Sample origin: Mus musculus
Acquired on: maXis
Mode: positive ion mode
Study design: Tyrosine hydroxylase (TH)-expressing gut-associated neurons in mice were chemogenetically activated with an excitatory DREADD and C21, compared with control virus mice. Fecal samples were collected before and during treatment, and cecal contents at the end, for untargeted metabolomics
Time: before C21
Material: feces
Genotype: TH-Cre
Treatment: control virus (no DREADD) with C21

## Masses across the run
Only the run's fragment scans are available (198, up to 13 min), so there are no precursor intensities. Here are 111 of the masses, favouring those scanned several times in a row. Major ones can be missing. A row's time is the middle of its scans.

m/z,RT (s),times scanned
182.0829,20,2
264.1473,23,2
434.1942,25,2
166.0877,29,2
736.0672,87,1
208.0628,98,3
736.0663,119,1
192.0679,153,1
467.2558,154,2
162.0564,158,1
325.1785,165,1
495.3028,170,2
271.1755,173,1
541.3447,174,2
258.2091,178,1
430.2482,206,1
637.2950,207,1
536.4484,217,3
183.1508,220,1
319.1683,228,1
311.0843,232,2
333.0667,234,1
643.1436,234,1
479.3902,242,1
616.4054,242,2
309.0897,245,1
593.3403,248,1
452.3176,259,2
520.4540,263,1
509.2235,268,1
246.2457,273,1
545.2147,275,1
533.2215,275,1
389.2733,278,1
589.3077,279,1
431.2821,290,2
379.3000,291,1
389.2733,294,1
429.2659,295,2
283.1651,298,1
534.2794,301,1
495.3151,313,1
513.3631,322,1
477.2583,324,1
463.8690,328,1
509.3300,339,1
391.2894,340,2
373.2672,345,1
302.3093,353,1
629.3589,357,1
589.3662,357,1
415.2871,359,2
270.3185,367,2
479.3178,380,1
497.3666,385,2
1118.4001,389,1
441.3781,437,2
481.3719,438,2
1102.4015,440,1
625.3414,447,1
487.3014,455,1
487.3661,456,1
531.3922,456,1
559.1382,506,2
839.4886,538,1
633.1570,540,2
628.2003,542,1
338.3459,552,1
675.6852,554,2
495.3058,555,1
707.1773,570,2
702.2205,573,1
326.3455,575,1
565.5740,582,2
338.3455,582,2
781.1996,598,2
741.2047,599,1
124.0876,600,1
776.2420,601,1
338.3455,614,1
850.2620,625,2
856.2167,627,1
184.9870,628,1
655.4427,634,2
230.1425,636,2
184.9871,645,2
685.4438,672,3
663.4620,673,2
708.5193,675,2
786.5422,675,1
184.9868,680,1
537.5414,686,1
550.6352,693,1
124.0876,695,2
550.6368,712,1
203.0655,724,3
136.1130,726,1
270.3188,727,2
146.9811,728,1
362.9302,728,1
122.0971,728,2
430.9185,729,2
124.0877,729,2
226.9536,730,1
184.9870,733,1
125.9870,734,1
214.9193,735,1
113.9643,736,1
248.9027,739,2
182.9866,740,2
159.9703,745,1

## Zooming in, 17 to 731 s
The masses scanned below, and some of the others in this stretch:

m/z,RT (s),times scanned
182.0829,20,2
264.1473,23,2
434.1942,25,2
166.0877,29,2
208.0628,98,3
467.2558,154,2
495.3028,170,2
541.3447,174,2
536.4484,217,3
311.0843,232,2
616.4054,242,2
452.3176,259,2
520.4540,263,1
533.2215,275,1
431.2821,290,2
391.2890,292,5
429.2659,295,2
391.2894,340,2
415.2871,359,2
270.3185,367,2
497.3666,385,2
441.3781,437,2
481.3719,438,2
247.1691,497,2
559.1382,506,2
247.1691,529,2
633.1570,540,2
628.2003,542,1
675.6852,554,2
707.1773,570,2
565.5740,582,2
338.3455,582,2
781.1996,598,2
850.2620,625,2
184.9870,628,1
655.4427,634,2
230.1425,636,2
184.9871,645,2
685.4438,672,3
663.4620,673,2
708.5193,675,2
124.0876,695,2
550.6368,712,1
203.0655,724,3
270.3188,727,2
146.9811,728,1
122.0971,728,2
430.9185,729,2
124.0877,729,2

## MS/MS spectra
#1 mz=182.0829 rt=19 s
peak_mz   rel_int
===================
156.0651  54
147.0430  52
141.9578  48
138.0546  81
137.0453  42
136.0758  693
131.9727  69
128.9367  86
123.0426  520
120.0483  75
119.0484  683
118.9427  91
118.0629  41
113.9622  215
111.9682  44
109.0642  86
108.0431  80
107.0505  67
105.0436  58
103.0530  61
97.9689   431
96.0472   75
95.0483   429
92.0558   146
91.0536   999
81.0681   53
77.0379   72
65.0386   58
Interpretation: Assigned product ions: 136.0758 C8H10NO+, 91.0536 C7H7+. Likely Tyrosine, NC(Cc1ccc(O)cc1)C(=O)O (C9H11NO3, [M+H]+). Likely class: Carboxylic acids and derivatives.
Candidates for C9H11NO3 [M+H]+, with the chance of each:
  86% Tyrosine, NC(Cc1ccc(O)cc1)C(=O)O
  14% not listed

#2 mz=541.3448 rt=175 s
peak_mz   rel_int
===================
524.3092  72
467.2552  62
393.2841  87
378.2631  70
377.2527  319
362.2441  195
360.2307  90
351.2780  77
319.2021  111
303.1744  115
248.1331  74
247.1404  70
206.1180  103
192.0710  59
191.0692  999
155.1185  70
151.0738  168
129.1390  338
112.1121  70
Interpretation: Assigned product ions: 191.0692 C11H11O3+, 151.0738 C9H11O2+, 129.1390 C7H17N2+. Ion C30H45N4O5+, likely [M+H]+ of C30H44N4O5; structure open.

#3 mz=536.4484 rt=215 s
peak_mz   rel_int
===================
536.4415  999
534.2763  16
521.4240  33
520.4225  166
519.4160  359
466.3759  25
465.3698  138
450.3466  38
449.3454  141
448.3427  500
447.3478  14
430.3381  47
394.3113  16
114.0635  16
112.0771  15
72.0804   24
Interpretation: Fragment formulas: 519.4160 C31H55N2O4+, 465.3698 C27H49N2O4+, 448.3427 C27H46NO4+. Ion C31H58N3O4+, likely [M+H]+ of C31H57N3O4; structure open. Likely class: Steroids and steroid derivatives.
Candidates for C31H57N3O4 [M+H]+, with the chance of each:
  13% CC(CCC(=O)NCCCNCCCCN)C1CCC2C3C(O)C(O)C4CC(O)CCC4(C)C3CCC12C (in silico)
  3% Spermidine-CA, CC(CCC(=O)NCCCNCCCCN)C1CCC2C3C(O)CC4CC(O)CCC4(C)C3CC(O)C12C (in silico)
  84% not listed

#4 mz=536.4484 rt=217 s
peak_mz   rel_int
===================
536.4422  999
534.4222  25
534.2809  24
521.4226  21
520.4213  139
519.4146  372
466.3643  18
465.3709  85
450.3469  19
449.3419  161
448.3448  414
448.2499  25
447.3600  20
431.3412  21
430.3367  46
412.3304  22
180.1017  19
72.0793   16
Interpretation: Assigned product ions: 519.4146 C31H55N2O4+, 466.3643 C26H48N3O4+, 465.3709 C27H49N2O4+, 448.3448 C27H46NO4+, 447.3600 C27H47N2O3+, 180.1017 C10H14NO2+. Ion C31H58N3O4+, likely [M+H]+ of C31H57N3O4; structure open. Likely class: Steroids and steroid derivatives.
Candidates for C31H57N3O4 [M+H]+, with the chance of each:
  13% CC(CCC(=O)NCCCNCCCCN)C1CCC2C3C(O)C(O)C4CC(O)CCC4(C)C3CCC12C (in silico)
  3% Spermidine-CA, CC(CCC(=O)NCCCNCCCCN)C1CCC2C3C(O)CC4CC(O)CCC4(C)C3CC(O)C12C (in silico)
  84% not listed

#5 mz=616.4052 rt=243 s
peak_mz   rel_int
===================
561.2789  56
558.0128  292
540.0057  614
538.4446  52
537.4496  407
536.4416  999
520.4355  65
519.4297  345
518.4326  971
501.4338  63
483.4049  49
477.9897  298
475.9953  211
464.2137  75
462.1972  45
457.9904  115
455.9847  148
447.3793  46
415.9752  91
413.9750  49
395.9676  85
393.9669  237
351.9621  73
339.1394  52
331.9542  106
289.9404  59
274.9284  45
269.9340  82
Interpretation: Assigned product ions: 536.4416 C31H58N3O4+, 518.4326 C31H56N3O3+, 483.4049 C29H55O5+, 339.1394 C17H23O7+. Ion C31H58N3O7S+, likely [M+H]+ of C31H57N3O7S; structure open. Some main peaks are unassigned, so the spectrum may be mixed.

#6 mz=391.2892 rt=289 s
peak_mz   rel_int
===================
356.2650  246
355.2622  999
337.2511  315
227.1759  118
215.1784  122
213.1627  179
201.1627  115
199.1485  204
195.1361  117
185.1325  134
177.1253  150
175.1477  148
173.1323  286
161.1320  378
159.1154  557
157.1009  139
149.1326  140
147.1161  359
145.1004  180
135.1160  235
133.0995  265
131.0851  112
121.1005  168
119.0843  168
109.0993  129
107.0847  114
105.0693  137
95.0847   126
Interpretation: Fragments: 355.2622 C24H35O2+, 161.1320 C12H17+, 159.1154 C12H15+, 147.1161 C11H15+. Ion C24H39O4+, likely [M+H]+ of C24H38O4; structure open. Likely class: Steroids and steroid derivatives.
Candidates, with the chance of each:
  16% CC(CCC(=O)O)C1CCC2C3CC(=O)C4CC(O)CCC4(C)C3CCC12C as [M+H]+
  6% 3beta,7beta-Dihydroxychol-5-en-24-oic Acid, CC(CCC(=O)O)C1CCC2C3C(O)C=C4CC(O)CCC4(C)C3CCC12C as [M+H]+
  4% Muricholic acid, CC(CCC(=O)O)C1CCC2C3C(O)C(O)C4CC(O)CCC4(C)C3CCC12C as [M+H-H2O]+
  4% 12alpha-hydroxy-3-oxo-5beta-cholan-24-oate, CC(CCC(=O)O)C1CCC2C3CCC4CC(=O)CCC4(C)C3CC(O)C12C as [M+H]+
  70% not listed

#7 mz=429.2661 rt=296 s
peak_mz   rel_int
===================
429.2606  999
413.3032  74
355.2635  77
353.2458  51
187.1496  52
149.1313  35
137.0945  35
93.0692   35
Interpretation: Ion formula probably C26H37O5+. This scan alone may not settle the call.

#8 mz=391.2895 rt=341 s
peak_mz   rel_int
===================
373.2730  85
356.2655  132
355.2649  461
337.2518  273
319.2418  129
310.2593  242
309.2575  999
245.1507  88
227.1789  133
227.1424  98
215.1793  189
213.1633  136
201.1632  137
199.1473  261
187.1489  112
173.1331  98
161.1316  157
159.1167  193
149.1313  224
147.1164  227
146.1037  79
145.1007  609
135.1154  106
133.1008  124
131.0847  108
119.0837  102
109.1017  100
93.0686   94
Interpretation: Assigned product ions: 309.2575 C23H33+, 145.1007 C11H13+. [M+H]+ of C24H38O4; best candidate, uncertain: 12-Ketolithocholic acid, CC(CCC(=O)O)C1CCC2C3CCC4CC(O)CCC4(C)C3CC(=O)C12C. Likely class: Steroids and steroid derivatives.
Candidates for C24H38O4 [M+H]+, with the chance of each:
  56% 12-Ketolithocholic acid, CC(CCC(=O)O)C1CCC2C3CCC4CC(O)CCC4(C)C3CC(=O)C12C
  5% CC(CC(O)C(=O)O)C1CCC2C3CCC4CCCCC4(C)C3CC(=O)C12C
  4% 7beta-Hydroxy-12-oxo-5beta-cholan-24-oic Acid, CC(CCC(=O)O)C1CCC2C3C(O)CC4CCCCC4(C)C3CC(=O)C12C
  35% not listed

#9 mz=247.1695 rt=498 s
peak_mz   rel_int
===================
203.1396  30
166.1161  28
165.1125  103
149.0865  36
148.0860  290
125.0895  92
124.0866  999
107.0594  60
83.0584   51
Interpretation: Fragments: 165.1125 C8H13N4+, 148.0860 C8H10N3+, 124.0866 C6H10N3+, 107.0594 C6H7N2+, 83.0584 C4H7N2+. Ion formula probably C12H19N6+.

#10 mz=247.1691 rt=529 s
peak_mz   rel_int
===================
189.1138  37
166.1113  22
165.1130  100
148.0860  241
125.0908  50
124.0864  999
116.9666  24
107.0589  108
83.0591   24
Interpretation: Fragments: 148.0860 C8H10N3+, 124.0864 C6H10N3+, 107.0589 C6H7N2+. Ion formula probably C12H19N6+.

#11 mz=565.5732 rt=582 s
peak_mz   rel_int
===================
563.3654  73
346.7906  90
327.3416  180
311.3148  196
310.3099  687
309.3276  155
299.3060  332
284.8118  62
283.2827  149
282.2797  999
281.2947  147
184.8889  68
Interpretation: Peaks explained: 310.3099 C20H40NO+, 309.3276 C20H41N2+, 299.3060 C18H39N2O+, 282.2797 C18H36NO+. [M+H]+ of C36H72N2O2; probably N-[2-(hexadecanoylamino)ethyl]octadecanamide, CCCCCCCCCCCCCCCCCC(=O)NCCNC(=O)CCCCCCCCCCCCCCC or a near isomer. Likely class: Fatty Acyls.

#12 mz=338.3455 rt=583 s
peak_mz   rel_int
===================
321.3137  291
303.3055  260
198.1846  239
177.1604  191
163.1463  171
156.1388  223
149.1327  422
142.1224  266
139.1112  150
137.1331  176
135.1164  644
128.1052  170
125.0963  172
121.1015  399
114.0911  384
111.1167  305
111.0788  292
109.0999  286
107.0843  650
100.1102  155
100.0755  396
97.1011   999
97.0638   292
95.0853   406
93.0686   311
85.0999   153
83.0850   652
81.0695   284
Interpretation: Assigned ions: 135.1164 C10H15+, 107.0843 C8H11+, 97.1011 C7H13+, 83.0850 C6H11+. Tentatively the lipid FA 22:1 amide (C22H43NO, [M+H]+).

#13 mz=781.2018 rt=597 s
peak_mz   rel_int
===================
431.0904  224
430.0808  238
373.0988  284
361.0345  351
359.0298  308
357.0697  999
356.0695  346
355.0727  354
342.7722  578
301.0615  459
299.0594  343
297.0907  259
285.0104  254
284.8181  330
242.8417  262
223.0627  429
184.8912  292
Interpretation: Reads as siloxane background ion. This scan alone may not settle the call.

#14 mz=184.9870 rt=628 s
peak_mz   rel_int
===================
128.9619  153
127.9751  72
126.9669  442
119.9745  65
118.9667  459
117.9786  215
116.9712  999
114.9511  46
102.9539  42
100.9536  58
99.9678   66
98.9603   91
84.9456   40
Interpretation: Reads as inorganic or metal-containing ion.

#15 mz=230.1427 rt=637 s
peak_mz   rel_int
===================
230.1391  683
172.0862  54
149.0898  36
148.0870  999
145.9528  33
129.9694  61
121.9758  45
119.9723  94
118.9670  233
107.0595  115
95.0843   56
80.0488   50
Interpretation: Ion formula probably C12H16N5+.

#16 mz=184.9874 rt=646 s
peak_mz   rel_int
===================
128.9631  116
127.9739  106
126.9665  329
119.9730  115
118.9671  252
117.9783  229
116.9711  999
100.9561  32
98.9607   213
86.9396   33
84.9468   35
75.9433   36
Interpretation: Reads as inorganic or metal-containing ion.

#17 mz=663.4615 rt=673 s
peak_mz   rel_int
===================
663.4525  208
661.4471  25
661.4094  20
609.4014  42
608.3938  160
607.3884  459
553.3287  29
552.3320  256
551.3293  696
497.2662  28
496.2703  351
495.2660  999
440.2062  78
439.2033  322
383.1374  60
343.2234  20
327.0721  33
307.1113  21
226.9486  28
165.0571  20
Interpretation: Peaks explained: 551.3293 C34H48O4P+, 495.2660 C30H40O4P+. Likely Tris(2,4-di-tert-butylphenyl)phosphate, CC(C)(C)c1ccc(OP(=O)(Oc2ccc(C(C)(C)C)cc2C(C)(C)C)Oc2ccc(C(C)(C)C)cc2C(C)(C)C)c(C(C)(C)C)c1 (C42H63O4P, [M+H]+). Likely class: Organic phosphoric acids and derivatives.
Candidates for C42H63O4P [M+H]+, with the chance of each:
  84% Tris(2,4-di-tert-butylphenyl)phosphate, CC(C)(C)c1ccc(OP(=O)(Oc2ccc(C(C)(C)C)cc2C(C)(C)C)Oc2ccc(C(C)(C)C)cc2C(C)(C)C)c(C(C)(C)C)c1
  16% not listed

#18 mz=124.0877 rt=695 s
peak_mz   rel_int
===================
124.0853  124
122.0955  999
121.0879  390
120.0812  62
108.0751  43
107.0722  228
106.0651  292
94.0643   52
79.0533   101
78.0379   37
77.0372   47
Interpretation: Ion formula probably C6H10N3+. This scan alone may not settle the call. Some main peaks are unassigned, so the spectrum may be mixed.

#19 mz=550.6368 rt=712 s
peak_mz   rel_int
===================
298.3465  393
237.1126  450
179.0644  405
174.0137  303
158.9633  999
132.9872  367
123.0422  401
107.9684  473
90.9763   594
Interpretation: Reads as inorganic or metal-containing ion. This scan alone may not settle the call.

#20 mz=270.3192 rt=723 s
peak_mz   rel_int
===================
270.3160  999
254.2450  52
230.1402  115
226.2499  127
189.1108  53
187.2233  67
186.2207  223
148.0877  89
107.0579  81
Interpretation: Fragments: 226.2499 C15H32N+, 186.2207 C12H28N+. Ion formula probably C18H40N+.

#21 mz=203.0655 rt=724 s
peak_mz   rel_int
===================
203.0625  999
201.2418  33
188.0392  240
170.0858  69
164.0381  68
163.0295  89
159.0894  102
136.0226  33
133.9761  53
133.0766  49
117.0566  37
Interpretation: Fragments: 159.0894 C10H11N2+, 136.0226 C7H6NS+, 133.0766 C8H9N2+. Ion C11H11N2S+, likely [M+H]+ of C11H10N2S; structure open. Likely class: Benzimidazoles.
Candidates, with the chance of each:
  27% 1,6-dimethyl-[1,3]thiazolo[3,2-a]benzimidazole, Cc1ccc2c(c1)nc1scc(C)n12 as [M+H]+
  15% 1,4-dimethyl-[1,3]thiazolo[3,2-a]benzimidazol-4-ium, Cc1csc2n1c1ccccc1[n+]2C as [M]+
  10% Cc1ccc2nc3scc(C)n3c2c1 as [M+H]+ (in silico)
  48% not listed

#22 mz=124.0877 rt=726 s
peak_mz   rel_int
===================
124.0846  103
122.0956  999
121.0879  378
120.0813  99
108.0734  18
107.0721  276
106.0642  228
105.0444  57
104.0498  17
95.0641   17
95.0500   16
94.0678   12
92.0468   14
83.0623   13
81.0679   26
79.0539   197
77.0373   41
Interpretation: Ion formula probably C6H10N3+. This scan alone may not settle the call. Some main peaks are unassigned, so the spectrum may be mixed.

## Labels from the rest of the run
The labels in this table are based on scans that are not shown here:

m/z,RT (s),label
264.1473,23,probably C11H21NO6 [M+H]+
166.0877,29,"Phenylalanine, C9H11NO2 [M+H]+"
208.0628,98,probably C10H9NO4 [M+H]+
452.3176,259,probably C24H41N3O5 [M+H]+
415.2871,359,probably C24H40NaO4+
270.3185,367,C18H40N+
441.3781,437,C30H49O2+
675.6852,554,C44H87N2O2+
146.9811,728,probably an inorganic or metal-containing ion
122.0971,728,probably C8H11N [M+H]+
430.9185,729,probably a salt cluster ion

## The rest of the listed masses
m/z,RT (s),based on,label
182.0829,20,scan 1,"likely Tyrosine, C9H11NO3 [M+H]+"
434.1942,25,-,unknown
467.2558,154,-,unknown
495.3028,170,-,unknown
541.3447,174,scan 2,probably C30H44N4O5 [M+H]+
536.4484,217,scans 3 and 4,probably C31H57N3O4 [M+H]+
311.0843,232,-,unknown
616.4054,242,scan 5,probably C31H57N3O7S [M+H]+ (the spectrum may be mixed)
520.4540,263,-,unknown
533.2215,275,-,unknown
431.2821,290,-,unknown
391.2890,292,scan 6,probably C24H38O4 [M+H]+
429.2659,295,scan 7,tentatively C26H37O5+
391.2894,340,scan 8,"tentatively 12-Ketolithocholic acid, C24H38O4 [M+H]+"
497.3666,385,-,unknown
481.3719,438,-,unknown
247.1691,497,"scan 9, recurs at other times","tentatively C12H19N6+ (perhaps background, or a peak's tail)"
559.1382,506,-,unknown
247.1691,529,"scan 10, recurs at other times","tentatively C12H19N6+ (perhaps background, or a peak's tail)"
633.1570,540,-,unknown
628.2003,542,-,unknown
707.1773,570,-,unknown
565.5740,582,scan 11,"likely N-[2-(hexadecanoylamino)ethyl]octadecanamide or an isomer, C36H72N2O2 [M+H]+, usually a lab contaminant"
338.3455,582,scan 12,"tentatively FA 22:1 amide, C22H43NO [M+H]+, usually a lab contaminant"
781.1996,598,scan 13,probably a siloxane background ion
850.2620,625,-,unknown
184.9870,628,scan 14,probably an inorganic or metal-containing ion
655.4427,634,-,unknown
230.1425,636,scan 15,tentatively C12H16N5+
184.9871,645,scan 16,probably an inorganic or metal-containing ion
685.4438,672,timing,"probably [M+Na]+ of the molecule that gives 663.4620 (likely Tris(2,4-di-tert-butylphenyl)phosphate), usually a lab contaminant"
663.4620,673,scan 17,"likely Tris(2,4-di-tert-butylphenyl)phosphate, C42H63O4P [M+H]+, usually a lab contaminant"
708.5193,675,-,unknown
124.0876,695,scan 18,tentatively C6H10N3+ (the spectrum may be mixed)
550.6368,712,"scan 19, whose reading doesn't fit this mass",unknown
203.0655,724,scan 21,probably C11H10N2S [M+H]+
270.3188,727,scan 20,tentatively C18H40N+
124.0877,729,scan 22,tentatively C6H10N3+ (the spectrum may be mixed)

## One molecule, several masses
- At 673 s, 2 masses probably come from one molecule, likely Tris(2,4-di-tert-butylphenyl)phosphate (C42H63O4P), usually a lab contaminant: 663.4620 [M+H]+ and 685.4438 [M+Na]+.